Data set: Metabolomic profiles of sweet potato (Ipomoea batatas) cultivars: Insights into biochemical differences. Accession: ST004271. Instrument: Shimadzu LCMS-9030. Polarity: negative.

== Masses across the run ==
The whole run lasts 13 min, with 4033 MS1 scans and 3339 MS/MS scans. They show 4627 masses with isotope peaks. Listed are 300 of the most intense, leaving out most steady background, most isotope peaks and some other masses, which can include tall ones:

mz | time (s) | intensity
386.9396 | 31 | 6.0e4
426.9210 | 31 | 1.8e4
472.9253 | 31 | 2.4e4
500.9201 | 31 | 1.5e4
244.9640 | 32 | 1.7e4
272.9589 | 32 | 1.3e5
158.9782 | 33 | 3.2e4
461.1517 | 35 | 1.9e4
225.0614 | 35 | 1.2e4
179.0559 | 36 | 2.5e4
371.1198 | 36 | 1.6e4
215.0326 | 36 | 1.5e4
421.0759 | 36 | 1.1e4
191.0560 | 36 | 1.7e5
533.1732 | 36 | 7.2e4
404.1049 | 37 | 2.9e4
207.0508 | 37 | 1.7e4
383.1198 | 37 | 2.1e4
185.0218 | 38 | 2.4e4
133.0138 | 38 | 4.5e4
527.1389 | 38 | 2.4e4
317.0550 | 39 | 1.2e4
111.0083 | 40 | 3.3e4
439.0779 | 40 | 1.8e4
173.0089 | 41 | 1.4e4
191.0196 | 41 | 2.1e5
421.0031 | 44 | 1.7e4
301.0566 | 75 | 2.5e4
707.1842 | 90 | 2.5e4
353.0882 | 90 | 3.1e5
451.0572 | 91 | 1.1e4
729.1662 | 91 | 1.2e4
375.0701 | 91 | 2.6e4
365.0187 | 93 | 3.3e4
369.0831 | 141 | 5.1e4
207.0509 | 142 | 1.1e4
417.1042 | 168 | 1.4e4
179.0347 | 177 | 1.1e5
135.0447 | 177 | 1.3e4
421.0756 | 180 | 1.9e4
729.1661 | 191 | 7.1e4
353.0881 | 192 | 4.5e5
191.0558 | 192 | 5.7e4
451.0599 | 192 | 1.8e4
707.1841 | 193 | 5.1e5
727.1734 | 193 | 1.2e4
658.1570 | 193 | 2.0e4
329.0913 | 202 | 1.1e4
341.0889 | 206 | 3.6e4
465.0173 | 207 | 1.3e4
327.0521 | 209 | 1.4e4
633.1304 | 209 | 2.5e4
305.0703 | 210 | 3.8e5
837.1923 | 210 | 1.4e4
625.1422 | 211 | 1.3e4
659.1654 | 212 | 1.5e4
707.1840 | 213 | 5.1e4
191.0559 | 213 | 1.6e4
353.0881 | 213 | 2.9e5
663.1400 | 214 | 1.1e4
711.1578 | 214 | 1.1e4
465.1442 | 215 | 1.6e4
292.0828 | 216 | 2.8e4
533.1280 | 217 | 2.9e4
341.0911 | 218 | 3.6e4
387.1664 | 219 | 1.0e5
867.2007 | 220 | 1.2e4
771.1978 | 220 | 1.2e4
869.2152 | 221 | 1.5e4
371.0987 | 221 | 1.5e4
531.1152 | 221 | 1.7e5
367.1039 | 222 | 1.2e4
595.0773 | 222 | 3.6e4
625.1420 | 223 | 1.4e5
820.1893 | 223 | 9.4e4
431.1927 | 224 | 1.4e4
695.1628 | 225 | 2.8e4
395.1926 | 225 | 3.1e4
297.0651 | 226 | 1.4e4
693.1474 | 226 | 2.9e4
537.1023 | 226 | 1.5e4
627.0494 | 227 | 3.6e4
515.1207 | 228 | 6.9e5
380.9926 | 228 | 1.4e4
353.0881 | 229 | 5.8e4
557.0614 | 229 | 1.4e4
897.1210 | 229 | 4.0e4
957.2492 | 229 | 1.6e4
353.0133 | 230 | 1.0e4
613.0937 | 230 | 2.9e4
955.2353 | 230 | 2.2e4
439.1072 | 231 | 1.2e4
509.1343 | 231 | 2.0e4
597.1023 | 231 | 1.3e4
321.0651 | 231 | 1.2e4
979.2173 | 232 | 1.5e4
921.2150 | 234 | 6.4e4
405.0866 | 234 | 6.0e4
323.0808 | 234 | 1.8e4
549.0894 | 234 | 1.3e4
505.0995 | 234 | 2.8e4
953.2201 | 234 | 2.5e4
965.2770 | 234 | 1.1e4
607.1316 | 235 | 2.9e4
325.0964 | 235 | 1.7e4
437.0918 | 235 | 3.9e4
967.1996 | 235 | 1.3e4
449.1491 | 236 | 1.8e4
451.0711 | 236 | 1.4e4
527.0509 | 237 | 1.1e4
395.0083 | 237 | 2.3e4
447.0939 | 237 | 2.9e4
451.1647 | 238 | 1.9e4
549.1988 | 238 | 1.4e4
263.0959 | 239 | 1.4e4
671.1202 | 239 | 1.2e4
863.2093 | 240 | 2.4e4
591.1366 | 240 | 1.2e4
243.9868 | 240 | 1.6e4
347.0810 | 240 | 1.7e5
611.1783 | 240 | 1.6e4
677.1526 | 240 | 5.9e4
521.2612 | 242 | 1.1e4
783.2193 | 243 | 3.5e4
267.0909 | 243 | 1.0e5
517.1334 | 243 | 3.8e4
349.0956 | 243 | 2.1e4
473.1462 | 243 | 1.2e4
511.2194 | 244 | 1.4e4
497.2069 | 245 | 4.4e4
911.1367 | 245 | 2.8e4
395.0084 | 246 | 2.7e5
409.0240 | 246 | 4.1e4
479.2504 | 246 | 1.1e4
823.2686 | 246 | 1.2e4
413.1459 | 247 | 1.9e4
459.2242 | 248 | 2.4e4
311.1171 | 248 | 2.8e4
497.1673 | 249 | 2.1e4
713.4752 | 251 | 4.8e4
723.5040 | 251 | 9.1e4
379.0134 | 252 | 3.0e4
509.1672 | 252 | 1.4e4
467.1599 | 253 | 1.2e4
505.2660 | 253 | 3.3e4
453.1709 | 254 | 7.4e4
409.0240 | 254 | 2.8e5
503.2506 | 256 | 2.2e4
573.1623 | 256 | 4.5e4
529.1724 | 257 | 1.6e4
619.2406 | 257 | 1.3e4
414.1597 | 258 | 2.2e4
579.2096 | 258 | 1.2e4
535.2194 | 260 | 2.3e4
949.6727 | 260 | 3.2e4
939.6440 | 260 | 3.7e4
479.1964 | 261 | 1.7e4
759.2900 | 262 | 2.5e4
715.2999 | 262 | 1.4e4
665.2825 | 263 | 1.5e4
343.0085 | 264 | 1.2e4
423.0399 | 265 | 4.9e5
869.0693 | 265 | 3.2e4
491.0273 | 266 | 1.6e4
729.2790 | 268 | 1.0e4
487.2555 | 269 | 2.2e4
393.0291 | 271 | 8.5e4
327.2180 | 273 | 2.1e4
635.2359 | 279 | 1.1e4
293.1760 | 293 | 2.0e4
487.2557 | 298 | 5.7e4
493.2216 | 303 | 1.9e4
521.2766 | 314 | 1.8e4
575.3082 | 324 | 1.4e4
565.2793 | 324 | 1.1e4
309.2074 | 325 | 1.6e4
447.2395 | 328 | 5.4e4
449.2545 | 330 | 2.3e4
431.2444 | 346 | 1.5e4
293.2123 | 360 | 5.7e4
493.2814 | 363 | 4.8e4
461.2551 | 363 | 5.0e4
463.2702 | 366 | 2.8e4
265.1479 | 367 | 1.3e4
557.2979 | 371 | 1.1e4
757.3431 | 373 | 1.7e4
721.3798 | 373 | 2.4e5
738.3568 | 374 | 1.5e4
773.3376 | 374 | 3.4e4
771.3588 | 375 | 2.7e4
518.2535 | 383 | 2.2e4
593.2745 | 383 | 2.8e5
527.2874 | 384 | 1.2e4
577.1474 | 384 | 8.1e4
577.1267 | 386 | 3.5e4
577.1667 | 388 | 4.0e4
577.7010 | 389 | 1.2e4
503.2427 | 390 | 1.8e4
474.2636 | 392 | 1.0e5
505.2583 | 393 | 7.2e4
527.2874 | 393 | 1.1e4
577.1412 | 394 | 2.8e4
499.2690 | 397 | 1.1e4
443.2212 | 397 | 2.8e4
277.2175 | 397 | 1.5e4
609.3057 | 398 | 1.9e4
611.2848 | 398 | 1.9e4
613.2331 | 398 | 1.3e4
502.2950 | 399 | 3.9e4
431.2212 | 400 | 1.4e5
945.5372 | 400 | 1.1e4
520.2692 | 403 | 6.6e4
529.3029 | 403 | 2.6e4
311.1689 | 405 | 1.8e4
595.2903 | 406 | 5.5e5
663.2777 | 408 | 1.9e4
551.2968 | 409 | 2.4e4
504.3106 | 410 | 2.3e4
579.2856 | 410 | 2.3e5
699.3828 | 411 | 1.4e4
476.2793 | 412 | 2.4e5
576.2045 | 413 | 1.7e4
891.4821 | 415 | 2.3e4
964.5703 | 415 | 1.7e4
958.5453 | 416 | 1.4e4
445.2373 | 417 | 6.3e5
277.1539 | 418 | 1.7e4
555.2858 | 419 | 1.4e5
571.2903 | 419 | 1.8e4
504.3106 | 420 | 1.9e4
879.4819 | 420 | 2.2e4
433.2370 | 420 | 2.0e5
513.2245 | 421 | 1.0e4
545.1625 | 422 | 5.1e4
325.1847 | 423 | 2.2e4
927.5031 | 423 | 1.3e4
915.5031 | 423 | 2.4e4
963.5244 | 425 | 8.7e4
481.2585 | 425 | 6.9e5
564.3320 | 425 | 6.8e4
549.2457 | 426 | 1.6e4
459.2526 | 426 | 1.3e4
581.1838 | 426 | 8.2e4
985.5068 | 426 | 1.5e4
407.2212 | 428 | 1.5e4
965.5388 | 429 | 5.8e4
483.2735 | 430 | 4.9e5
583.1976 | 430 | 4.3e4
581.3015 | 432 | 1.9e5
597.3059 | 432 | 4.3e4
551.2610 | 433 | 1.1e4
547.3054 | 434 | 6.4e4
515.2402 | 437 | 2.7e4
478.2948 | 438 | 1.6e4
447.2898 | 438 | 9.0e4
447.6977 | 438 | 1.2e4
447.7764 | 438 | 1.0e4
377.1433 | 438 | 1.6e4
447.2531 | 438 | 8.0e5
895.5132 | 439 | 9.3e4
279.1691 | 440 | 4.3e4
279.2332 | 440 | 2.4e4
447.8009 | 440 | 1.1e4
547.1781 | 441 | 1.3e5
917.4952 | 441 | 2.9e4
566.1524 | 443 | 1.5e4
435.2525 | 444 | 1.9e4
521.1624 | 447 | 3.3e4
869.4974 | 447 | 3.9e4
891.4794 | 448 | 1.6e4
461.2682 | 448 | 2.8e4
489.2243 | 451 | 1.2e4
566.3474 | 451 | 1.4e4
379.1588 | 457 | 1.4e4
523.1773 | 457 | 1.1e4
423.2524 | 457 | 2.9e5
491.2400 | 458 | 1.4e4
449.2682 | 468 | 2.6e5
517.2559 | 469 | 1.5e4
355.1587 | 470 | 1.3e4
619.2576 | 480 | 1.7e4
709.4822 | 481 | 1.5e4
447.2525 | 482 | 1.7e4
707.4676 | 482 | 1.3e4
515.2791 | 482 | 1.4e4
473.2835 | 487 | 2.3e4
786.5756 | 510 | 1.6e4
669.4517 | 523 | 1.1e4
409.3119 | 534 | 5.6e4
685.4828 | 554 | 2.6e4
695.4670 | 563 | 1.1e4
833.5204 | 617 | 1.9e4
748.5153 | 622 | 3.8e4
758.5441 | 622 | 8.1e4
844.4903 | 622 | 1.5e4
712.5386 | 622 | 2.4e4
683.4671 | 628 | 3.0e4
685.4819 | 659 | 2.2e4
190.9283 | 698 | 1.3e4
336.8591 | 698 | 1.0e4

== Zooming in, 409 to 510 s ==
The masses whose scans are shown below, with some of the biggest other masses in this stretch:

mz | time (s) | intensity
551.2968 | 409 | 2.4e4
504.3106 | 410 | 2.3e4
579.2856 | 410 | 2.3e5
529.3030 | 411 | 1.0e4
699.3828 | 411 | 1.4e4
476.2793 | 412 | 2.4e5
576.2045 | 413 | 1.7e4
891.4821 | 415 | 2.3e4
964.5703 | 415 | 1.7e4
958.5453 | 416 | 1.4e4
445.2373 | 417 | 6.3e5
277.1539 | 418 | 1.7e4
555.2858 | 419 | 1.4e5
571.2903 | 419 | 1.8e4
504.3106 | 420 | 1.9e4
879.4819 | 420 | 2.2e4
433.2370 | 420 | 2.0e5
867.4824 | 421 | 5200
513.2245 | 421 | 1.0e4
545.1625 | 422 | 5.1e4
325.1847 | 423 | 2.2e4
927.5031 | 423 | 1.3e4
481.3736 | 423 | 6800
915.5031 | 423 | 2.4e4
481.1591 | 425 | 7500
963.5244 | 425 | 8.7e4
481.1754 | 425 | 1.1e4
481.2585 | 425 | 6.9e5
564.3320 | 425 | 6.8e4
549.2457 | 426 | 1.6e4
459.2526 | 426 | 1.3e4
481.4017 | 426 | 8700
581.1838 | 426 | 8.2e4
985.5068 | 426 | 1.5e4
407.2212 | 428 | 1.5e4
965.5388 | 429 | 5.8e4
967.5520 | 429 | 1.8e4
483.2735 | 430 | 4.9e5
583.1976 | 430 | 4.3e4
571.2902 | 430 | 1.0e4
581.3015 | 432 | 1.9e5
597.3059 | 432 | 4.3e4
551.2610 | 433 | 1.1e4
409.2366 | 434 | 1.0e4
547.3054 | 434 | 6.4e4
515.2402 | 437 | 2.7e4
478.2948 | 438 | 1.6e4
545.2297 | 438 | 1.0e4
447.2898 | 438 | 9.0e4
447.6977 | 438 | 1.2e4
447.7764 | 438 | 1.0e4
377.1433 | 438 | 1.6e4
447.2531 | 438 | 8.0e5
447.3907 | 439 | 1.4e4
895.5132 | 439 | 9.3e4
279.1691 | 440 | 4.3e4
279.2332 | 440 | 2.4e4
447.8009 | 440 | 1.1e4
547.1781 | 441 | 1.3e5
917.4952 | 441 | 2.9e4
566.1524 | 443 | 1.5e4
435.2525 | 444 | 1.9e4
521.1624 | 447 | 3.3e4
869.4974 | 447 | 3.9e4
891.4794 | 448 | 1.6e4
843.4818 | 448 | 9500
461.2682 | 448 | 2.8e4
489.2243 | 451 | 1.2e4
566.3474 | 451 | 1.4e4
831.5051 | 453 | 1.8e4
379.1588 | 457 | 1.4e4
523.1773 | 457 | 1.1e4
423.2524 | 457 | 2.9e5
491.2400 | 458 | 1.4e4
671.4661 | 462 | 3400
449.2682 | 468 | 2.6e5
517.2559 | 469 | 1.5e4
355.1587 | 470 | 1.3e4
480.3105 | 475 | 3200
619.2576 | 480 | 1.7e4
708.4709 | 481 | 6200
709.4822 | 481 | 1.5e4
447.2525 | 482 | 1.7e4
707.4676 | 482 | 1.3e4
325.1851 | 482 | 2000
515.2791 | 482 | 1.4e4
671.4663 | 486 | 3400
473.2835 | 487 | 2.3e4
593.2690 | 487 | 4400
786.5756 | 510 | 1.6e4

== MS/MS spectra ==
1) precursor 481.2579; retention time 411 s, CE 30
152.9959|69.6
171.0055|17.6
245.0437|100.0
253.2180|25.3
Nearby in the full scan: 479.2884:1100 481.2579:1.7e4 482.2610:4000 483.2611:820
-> [M-H]- of LPG 16:1, C22H43O9P (rule-based lipid annotation).
Peak assignments:
253.2180 C16H29O2-
245.0437 C6H14O8P-
171.0055 C3H8O6P-
152.9959 C3H6O5P-

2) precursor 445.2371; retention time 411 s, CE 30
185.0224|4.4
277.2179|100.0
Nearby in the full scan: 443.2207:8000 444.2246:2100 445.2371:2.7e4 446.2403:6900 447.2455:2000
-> C22H38O7P-; most likely C22H39O7P as [M-H]-. No structure assigned. (p = 0.97).
Candidates for C22H39O7P [M-H]-, with the chance of each:
CCC=CCC=CCC=CCCCCCCCC(=O)OCC(O)COP(=O)(O)OC (in silico) (13%)
CCC=CCC=CCC=CCCCCCCCC(=O)OC(CO)COP(=O)(O)OC (in silico) (4%)
none of these (83%)
Peak assignments:
277.2179 C18H29O2-
185.0224 C4H10O6P-

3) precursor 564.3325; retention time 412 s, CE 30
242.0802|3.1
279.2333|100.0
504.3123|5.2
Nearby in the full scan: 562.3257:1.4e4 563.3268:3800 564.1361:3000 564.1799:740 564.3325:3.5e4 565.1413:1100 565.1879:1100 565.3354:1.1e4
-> Level 3: LPC 18:2 | C26H50NO7P | [M+HCOO]-.
Peak assignments:
279.2333 C18H31O2-

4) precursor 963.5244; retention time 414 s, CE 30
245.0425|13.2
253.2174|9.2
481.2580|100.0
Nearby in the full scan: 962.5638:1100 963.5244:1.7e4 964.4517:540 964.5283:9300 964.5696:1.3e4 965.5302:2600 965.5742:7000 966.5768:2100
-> Appears at about the same time as scan 1, and together they fit one molecule, C22H43O9P, as [M-H]- there and [2M-H]- here. That would make the ion C44H85O18P2-.
Peak assignments:
253.2174 C16H29O2-
245.0425 C6H14O8P-

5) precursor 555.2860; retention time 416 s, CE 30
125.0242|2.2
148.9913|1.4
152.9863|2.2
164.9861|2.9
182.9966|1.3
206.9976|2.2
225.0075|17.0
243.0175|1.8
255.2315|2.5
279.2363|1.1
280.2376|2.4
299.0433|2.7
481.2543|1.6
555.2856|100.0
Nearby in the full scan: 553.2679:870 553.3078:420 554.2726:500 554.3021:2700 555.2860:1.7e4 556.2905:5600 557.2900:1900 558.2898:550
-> The ion is C25H47O11S-. (p = 0.99). Likely class: Glycerolipids.
Peak assignments:
555.2856 precursor
299.0433 C9H15O9S-
243.0175 C6H11O8S-
225.0075 C6H9O7S-
206.9976 C6H7O6S-
182.9966 C4H7O6S-
164.9861 C4H5O5S-
152.9863 C3H5O5S-
148.9913 C4H5O4S-
125.0242 C6H5O3-

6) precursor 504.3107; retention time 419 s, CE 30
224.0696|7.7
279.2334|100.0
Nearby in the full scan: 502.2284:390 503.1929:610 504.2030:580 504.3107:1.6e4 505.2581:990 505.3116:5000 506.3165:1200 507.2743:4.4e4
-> C25H47NO7P-; most likely C25H48NO7P as [M-H]-. No structure assigned. (p = 0.99).
Candidates for C25H48NO7P [M-H]-, with the chance of each:
CCCCCC=CCC=CCCCCCCCC(=O)OCC(O)COP(=O)(O)OCCN(C)C (in silico) (13%)
CCCCCC=CCC=CCCCCCCCC(=O)OC(CO)COP(=O)(O)OCCN(C)C (13%)
none of these (74%)
Peak assignments:
279.2334 C18H31O2-
224.0696 C7H15NO5P-

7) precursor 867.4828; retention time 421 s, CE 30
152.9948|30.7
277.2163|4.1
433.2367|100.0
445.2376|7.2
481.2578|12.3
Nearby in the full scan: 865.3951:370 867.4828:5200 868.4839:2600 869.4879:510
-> The ion is C42H77O14P2-. This ion alone may not settle the call. (p = 0.96).
Peak assignments:
481.2578 C22H42O9P-
277.2163 C18H29O2-

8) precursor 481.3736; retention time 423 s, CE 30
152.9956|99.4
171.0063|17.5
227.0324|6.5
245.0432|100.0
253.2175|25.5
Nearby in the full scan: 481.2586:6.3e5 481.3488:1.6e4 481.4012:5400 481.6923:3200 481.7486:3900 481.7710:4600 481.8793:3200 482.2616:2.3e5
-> Reads as multiply charged ion. This ion alone may not settle the call. (p = 0.90) The spectrum may be mixed.

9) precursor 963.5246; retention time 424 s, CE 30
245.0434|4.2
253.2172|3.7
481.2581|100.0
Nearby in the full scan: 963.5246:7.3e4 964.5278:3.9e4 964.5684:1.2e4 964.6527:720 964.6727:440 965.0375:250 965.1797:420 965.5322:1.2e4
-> This mass peaks at the same time as that of scan 1, and together they fit one molecule, C22H43O9P, as [M-H]- there and [2M-H]- here. So this ion is probably C44H85O18P2-.
Peak assignments:
245.0434 C6H14O8P-

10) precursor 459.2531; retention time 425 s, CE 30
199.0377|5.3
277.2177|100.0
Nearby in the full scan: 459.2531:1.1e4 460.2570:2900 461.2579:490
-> Ion formula probably C23H40O7P-. (p = 0.64).
Candidates for C23H41O7P [M-H]-, with the chance of each:
CCC=CCC=CCC=CCCCCCCCC(=O)OCC(O)COP(=O)(O)OCC (47%)
CCCCCC=CCC=CCC=CCCCCC(=O)OCC(O)COP(=O)(O)OCC (6%)
none of these (47%)
Peak assignments:
277.2177 C18H29O2-
199.0377 C5H12O6P-

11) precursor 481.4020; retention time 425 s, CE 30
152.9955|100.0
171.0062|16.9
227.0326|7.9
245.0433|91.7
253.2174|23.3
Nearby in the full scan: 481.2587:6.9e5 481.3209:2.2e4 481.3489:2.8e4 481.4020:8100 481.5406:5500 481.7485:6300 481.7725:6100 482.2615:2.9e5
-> Reads as multiply charged ion. This ion alone may not settle the call. (p = 0.90) The spectrum may be mixed.

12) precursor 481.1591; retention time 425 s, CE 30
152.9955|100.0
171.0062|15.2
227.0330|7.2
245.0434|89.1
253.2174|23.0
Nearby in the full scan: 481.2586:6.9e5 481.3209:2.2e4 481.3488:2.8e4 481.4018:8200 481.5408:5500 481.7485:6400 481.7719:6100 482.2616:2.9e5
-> Ranked ion formulas (unconfirmed): C18H30N2O11P- 0.12. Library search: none. The spectrum may be mixed.

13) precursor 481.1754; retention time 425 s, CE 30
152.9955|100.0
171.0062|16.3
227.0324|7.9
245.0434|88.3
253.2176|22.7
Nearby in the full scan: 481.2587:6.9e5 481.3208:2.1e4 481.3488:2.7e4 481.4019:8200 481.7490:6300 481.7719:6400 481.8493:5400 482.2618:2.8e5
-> Ranked ion formulas (unconfirmed): C20H35O9P2- 0.52; C22H30N2O8P- 0.22. If right, neutral C20H36O9P2, [M-H]-. If C20H35O9P2-: assigned ions: 253.2176 C16H29O2-, 171.0062 C3H8O6P-, 152.9955 C3H6O5P-. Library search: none. The spectrum may be mixed.

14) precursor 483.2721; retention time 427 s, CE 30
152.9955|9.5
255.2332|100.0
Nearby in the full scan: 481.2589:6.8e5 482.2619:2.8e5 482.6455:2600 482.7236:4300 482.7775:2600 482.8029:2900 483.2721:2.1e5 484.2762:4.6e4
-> Lipid: LPG 16:0 (C22H45O9P, [M-H]-).
Peak assignments:
255.2332 C16H31O2-
152.9955 C3H6O5P-

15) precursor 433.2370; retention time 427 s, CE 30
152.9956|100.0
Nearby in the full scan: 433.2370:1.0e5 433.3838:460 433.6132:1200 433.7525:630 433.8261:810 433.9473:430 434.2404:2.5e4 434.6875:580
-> Probably LPA 18:2, C21H39O7P, as [M-H]-. (p = 0.83).
Peak assignments:
152.9956 C3H6O5P-

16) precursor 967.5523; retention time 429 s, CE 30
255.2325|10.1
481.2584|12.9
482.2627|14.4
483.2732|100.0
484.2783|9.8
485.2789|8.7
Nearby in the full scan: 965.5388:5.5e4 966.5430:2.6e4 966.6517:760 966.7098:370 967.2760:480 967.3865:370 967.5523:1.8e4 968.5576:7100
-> The ion is C44H89O18P2-. (p = 0.93).
Peak assignments:
485.2789 C22H47O7P2-
482.2627 C36H34O-•
255.2325 C16H31O2-

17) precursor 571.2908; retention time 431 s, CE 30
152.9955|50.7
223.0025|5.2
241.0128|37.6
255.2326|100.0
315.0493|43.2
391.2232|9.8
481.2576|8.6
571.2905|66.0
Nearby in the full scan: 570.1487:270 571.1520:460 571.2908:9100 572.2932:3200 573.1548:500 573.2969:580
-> [M-H]- of LPI 16:0, C25H49O12P (rule-based lipid annotation). Branching and the place of the chain on the backbone are not determined.
Peak assignments:
571.2905 precursor
481.2576 C22H42O9P- (loss of C3H6O3)
315.0493 C9H16O10P-
255.2326 C16H31O2-
241.0128 C6H10O8P-
152.9955 C3H6O5P-

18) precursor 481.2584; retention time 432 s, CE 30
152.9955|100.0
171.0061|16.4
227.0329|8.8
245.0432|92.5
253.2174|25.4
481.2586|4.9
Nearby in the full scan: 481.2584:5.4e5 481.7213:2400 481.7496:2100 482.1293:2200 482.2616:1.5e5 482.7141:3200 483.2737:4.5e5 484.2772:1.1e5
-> [M-H]- of LPG 16:1, C22H43O9P (rule-based lipid annotation).
Peak assignments:
481.2586 precursor
253.2174 C16H29O2-
245.0432 C6H14O8P-
227.0329 C6H12O7P-
171.0061 C3H8O6P-
152.9955 C3H6O5P-

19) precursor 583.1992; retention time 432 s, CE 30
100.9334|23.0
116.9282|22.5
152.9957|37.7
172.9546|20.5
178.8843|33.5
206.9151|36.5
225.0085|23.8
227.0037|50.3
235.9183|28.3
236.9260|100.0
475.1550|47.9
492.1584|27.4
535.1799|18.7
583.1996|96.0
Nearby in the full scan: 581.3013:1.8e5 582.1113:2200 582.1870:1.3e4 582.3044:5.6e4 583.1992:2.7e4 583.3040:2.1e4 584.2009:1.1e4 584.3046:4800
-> No confident formula. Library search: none. The spectrum may be mixed.

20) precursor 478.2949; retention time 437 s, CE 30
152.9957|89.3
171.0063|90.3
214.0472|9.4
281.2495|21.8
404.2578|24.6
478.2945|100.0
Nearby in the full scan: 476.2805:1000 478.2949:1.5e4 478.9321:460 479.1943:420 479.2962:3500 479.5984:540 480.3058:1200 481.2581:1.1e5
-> Fragments are those of a lysophosphatidylethanolamine. Mass fits LPE 18:1, C23H46NO7P, as [M-H]-. The chain is known only by its carbons and double bonds.
Peak assignments:
478.2945 precursor
404.2578 C20H39NO5P- (loss of C3H6O2)
281.2495 C18H33O2-
171.0063 C3H8O6P-
152.9957 C3H6O5P-

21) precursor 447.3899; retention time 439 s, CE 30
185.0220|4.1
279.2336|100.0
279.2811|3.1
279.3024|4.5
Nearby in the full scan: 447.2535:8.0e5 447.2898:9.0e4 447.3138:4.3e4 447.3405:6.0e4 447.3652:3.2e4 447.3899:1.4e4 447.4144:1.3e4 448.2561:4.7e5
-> Reads as multiply charged ion. This ion alone may not settle the call. (p = 0.90) The spectrum may be mixed.

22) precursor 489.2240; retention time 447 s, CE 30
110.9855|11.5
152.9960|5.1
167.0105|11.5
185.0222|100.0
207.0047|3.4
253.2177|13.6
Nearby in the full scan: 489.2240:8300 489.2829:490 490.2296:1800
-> C21H39NaO9P-; most likely C20H39O7P as [M-H+HCOONa]-. No structure assigned. This ion alone may not settle the call. (p = 0.90).
Peak assignments:
253.2177 C16H29O2-

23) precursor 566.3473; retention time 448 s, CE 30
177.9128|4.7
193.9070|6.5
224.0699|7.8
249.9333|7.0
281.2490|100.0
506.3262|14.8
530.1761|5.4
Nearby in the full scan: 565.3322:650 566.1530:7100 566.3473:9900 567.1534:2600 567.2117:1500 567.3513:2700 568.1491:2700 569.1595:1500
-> lysophosphatidylcholine; LPC 18:1; C26H52NO7P; [M+HCOO]-.
Peak assignments:
506.3262 C25H49NO7P- (loss of C2H4O2)
281.2490 C18H33O2-
224.0699 C7H15NO5P-

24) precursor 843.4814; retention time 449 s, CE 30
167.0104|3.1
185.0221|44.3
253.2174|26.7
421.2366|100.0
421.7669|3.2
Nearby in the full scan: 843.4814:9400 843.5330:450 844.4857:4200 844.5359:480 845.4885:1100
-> Comes out with scan 22, and the two masses fit one molecule, C20H39O7P, as [M-H+HCOONa]- there and [2M-H]- here. The ion is then C40H77O14P2-.
Peak assignments:
253.2174 C16H29O2-
185.0221 C4H10O6P-

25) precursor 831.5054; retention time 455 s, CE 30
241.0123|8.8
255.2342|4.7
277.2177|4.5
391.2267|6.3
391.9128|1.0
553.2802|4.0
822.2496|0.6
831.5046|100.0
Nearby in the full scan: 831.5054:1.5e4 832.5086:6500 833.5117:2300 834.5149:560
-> phosphatidylinositol; PI 16:0_18:3; C43H77O13P; [M-H]-.
Peak assignments:
831.5046 precursor
553.2802 C25H46O11P-
277.2177 C18H29O2-
241.0123 C6H10O8P-

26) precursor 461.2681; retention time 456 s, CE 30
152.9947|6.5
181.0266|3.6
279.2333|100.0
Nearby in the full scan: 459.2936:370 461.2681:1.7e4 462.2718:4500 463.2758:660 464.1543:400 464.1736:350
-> C23H42O7P-; most likely C23H43O7P as [M-H]-. No structure assigned. (p = 0.99). Likely class: Glycerophospholipids.
Candidates for C23H43O7P [M-H]-, with the chance of each:
CCCCCC=CCC=CCCCCCCCC(=O)OCC(O)COP(=O)(O)OCC (50%)
CCCCCC=CCC=CCCCCCCCC(=O)OC(CO)COP(=O)(O)OCC (in silico) (4%)
none of these (46%)
Peak assignments:
279.2333 C18H31O2-

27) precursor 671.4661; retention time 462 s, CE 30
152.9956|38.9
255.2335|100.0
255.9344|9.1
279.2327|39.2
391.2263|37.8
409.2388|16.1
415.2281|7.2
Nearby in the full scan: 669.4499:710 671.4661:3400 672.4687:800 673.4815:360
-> Lipid: PA 16:0_18:2 (C37H69O8P, [M-H]-).
Peak assignments:
391.2263 C19H36O6P-
279.2327 C18H31O2-
255.2335 C16H31O2-
152.9956 C3H6O5P-

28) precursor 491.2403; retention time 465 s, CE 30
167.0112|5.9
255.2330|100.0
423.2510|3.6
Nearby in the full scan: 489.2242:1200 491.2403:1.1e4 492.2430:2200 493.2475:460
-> The ion is C21H41NaO9P-. This ion alone may not settle the call. (p = 0.98).
Peak assignments:
255.2330 C16H31O2-

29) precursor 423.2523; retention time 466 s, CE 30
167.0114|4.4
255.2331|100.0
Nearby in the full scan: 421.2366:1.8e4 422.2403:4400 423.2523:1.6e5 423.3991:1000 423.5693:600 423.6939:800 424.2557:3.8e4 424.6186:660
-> [M-H]- of C20H41O7P; a weak lead is CCCCCCCCCCCCCCCC(=O)OCC(O)COP(=O)(O)OC or something close to it. (p = 0.55). Likely class: Glycerophospholipids.
Peak assignments:
255.2331 C16H31O2-
167.0114 C4H8O5P-

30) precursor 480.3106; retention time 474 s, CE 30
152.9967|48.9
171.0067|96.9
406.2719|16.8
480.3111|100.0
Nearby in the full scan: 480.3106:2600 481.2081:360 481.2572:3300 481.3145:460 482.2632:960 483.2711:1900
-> The ion is C23H47NO7P-. (p = 0.99).
Peak assignments:
480.3111 precursor
406.2719 C20H41NO5P- (loss of C3H6O2)
171.0067 C3H8O6P-
152.9967 C3H6O5P-

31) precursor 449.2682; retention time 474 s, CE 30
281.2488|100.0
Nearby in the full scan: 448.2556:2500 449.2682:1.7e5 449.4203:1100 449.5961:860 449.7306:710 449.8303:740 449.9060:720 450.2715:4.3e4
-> C22H42O7P-; most likely C22H43O7P as [M-H]-. No structure assigned. (p = 0.99).
Candidates for C22H43O7P [M-H]-, with the chance of each:
CCCCCCCCC=CCCCCCCCC(=O)OCC(O)COP(=O)(O)OC (47%)
CCCCCCCCC=CCCCCCCCC(=O)OC(CO)COP(=O)(O)OC (17%)
(2-methoxy-3-phosphonooxypropyl) (Z)-octadec-9-enoate, CCCCCCCCC=CCCCCCCCC(=O)OCC(COP(=O)(O)O)OC (4%)
none of these (32%)
Peak assignments:
281.2488 C18H33O2-

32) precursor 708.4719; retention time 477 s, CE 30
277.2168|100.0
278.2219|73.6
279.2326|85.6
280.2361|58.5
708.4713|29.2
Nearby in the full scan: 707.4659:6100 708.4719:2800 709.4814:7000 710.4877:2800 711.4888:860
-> C40H68O8P-; most likely C40H69O8P as [M-H]-. No structure assigned. The selected precursor is its M+1 isotope peak. (p = 0.93)

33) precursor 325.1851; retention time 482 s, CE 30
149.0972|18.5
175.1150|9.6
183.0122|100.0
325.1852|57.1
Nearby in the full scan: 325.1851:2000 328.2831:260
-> C18H29O3S-; most likely C18H30O3S as [M-H]-. No structure assigned. (p = 0.92).
Peak assignments:
325.1852 precursor
183.0122 C8H7O3S-
149.0972 C10H13O-

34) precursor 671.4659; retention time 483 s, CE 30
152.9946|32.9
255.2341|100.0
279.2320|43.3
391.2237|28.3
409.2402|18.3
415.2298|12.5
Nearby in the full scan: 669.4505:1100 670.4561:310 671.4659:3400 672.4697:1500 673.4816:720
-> The fragments point to phosphatidic acid: PA 16:0_18:2, C37H69O8P, [M-H]-.
Peak assignments:
391.2237 C19H36O6P-
279.2320 C18H31O2-

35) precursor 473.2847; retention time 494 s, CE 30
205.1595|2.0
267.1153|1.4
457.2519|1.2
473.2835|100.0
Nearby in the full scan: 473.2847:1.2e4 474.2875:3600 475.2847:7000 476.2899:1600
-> The ion is C28H42O4P-. (p = 0.98).
Peak assignments:
473.2835 precursor
457.2519 C27H38O4P- (loss of CH4)
267.1153 C14H20O3P-
205.1595 C14H21O-

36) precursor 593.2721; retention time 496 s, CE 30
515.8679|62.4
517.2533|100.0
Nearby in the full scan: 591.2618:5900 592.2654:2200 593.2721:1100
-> Tentatively the lipid LPI 16:0 (C25H49O12P, [M+Na-2H]-). This ion alone may not settle the call. (p = 0.52).
Peak assignments:
517.2533 C23H43NaO9P- (loss of C2H4O3)

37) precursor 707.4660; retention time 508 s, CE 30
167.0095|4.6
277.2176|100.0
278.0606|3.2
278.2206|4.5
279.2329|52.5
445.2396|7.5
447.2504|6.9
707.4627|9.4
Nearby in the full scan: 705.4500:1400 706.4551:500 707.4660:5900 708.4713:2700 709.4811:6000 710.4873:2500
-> C40H68O8P-; most likely C40H69O8P as [M-H]-. No structure assigned. (p = 0.98).
Candidates for C40H69O8P [M-H]-, with the chance of each:
CCCCCC=CCC=CCC=CCCCCC(=O)OCC(COP(=O)(O)OC)OC(=O)CCCCCCCC=CCC=CCCCCC (in silico) (16%)
none of these (84%)
Peak assignments:
707.4627 precursor
447.2504 C22H40O7P-
279.2329 C18H31O2-
277.2176 C18H29O2-

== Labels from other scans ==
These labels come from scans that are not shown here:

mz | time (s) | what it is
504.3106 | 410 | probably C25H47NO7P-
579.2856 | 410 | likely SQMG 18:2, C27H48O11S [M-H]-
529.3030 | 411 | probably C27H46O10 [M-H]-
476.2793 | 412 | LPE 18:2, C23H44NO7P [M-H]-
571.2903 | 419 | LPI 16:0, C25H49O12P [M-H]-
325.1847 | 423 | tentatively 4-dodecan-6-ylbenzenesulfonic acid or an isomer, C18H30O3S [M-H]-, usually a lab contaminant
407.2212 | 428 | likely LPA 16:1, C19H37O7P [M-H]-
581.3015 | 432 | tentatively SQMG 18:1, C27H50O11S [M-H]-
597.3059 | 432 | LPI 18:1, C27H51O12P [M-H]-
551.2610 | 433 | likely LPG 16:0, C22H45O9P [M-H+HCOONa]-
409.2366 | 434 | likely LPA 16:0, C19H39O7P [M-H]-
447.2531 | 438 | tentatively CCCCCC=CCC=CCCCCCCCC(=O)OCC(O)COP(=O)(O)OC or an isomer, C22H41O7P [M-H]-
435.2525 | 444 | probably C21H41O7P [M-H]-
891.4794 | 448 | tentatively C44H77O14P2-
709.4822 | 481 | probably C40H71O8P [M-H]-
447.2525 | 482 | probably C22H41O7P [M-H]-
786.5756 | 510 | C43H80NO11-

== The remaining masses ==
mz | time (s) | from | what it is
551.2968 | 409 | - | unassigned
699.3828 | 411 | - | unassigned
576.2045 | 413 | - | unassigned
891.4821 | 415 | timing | probably [2M-H]- of the molecule that gives 445.2373 (C22H39O7P)
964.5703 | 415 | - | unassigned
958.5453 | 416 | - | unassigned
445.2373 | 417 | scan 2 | probably C22H39O7P [M-H]-
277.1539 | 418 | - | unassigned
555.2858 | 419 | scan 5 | C25H47O11S-
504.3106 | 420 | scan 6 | probably C25H48NO7P [M-H]-
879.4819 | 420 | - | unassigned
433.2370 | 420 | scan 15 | likely LPA 18:2, C21H39O7P [M-H]-
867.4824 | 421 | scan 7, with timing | probably [2M-H]- of the molecule that gives 433.2370 (likely LPA 18:2)
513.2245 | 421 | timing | probably [M-H+HCOONa]- of the molecule that gives 445.2373 (C22H39O7P)
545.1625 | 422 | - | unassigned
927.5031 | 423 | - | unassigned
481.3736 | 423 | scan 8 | probably a multiply charged ion
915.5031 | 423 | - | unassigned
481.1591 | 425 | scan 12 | unassigned
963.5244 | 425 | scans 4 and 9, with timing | probably [2M-H]- of the molecule that gives 481.2585 (LPG 16:1)
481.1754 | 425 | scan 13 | unassigned
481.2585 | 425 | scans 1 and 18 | LPG 16:1, C22H43O9P [M-H]-
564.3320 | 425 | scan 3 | LPC 18:2, C26H50NO7P [M+HCOO]-
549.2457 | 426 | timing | probably [M-H+HCOONa]- of the molecule that gives 481.2585 (LPG 16:1)
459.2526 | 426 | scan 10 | tentatively C23H40O7P-
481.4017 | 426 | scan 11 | probably a multiply charged ion
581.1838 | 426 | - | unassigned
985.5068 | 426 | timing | probably [2M+Na-2H]- of the molecule that gives 481.2585 (LPG 16:1)
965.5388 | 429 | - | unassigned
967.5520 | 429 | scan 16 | C44H89O18P2-
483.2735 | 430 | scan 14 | LPG 16:0, C22H45O9P [M-H]-
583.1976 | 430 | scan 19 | unassigned
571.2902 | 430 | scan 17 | LPI 16:0, C25H49O12P [M-H]-
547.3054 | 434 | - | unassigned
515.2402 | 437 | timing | probably [M-H+HCOONa]- of the molecule that gives 447.2531 (tentatively CCCCCC=CCC=CCCCCCCCC(=O)OCC(O)COP(=O)(O)OC or an isomer)
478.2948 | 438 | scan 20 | LPE 18:1, C23H46NO7P [M-H]-
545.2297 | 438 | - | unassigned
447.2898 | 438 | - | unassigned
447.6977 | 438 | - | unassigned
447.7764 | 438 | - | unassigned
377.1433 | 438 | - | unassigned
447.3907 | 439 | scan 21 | probably a multiply charged ion
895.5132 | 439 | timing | probably [2M-H]- of the molecule that gives 447.2531 (tentatively CCCCCC=CCC=CCCCCCCCC(=O)OCC(O)COP(=O)(O)OC or an isomer)
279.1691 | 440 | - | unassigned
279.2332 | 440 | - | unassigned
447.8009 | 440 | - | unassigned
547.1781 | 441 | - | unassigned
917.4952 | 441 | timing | probably [2M+Na-2H]- of the molecule that gives 447.2531 (tentatively CCCCCC=CCC=CCCCCCCCC(=O)OCC(O)COP(=O)(O)OC or an isomer)
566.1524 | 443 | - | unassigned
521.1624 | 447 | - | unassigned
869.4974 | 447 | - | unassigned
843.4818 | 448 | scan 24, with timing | probably [2M-H]- of the molecule that gives 489.2243 (C20H39O7P)
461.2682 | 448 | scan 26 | probably C23H43O7P [M-H]-
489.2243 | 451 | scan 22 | probably C20H39O7P [M-H+HCOONa]-
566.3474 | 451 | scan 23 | LPC 18:1, C26H52NO7P [M+HCOO]-
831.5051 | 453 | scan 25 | PI 16:0_18:3, C43H77O13P [M-H]-
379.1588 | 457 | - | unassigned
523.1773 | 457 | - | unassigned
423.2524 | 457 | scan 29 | tentatively CCCCCCCCCCCCCCCC(=O)OCC(O)COP(=O)(O)OC or an isomer, C20H41O7P [M-H]-
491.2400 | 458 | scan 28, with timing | probably [M-H+HCOONa]- of the molecule that gives 423.2524 (tentatively CCCCCCCCCCCCCCCC(=O)OCC(O)COP(=O)(O)OC or an isomer)
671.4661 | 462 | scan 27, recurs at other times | PA 16:0_18:2, C37H69O8P [M-H]- (perhaps background, or a peak's tail)
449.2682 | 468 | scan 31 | probably C22H43O7P [M-H]-
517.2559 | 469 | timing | probably [M-H+HCOONa]- of the molecule that gives 449.2682 (C22H43O7P)
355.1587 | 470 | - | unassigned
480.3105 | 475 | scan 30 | C23H47NO7P-
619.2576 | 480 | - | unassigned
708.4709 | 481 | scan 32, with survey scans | probably an isotope peak of 707.4676
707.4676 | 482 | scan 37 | probably C40H69O8P [M-H]-
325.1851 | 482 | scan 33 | probably C18H30O3S [M-H]-
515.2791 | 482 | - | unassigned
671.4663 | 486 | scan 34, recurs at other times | PA 16:0_18:2, C37H69O8P [M-H]- (perhaps background, or a peak's tail)
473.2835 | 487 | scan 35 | C28H42O4P-
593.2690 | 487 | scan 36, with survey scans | probably an isotope peak of 591.2627, and not the ion that its scan alone suggests

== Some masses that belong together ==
- At 417 s, 3 masses probably come from one molecule, C22H39O7P: 445.2373 [M-H]-, 513.2245 [M-H+HCOONa]- and 891.4821 [2M-H]-.
- At 420 s, 2 masses probably come from one molecule, likely LPA 18:2 (C21H39O7P): 433.2370 [M-H]- and 867.4824 [2M-H]-.
- At 425 s, 4 masses probably come from one molecule, LPG 16:1 (C22H43O9P): 481.2585 [M-H]-, 549.2457 [M-H+HCOONa]-, 963.5244 [2M-H]- and 985.5068 [2M+Na-2H]-.
- At 438 s, 4 masses probably come from one molecule, tentatively CCCCCC=CCC=CCCCCCCCC(=O)OCC(O)COP(=O)(O)OC or an isomer (C22H41O7P): 447.2531 [M-H]-, 515.2402 [M-H+HCOONa]-, 895.5132 [2M-H]- and 917.4952 [2M+Na-2H]-.
- At 451 s, 2 masses probably come from one molecule, C20H39O7P: 489.2243 [M-H+HCOONa]- and 843.4818 [2M-H]-.
- At 457 s, 2 masses probably come from one molecule, tentatively CCCCCCCCCCCCCCCC(=O)OCC(O)COP(=O)(O)OC or an isomer (C20H41O7P): 423.2524 [M-H]- and 491.2400 [M-H+HCOONa]-.
- At 468 s, 2 masses probably come from one molecule, C22H43O7P: 449.2682 [M-H]- and 517.2559 [M-H+HCOONa]-.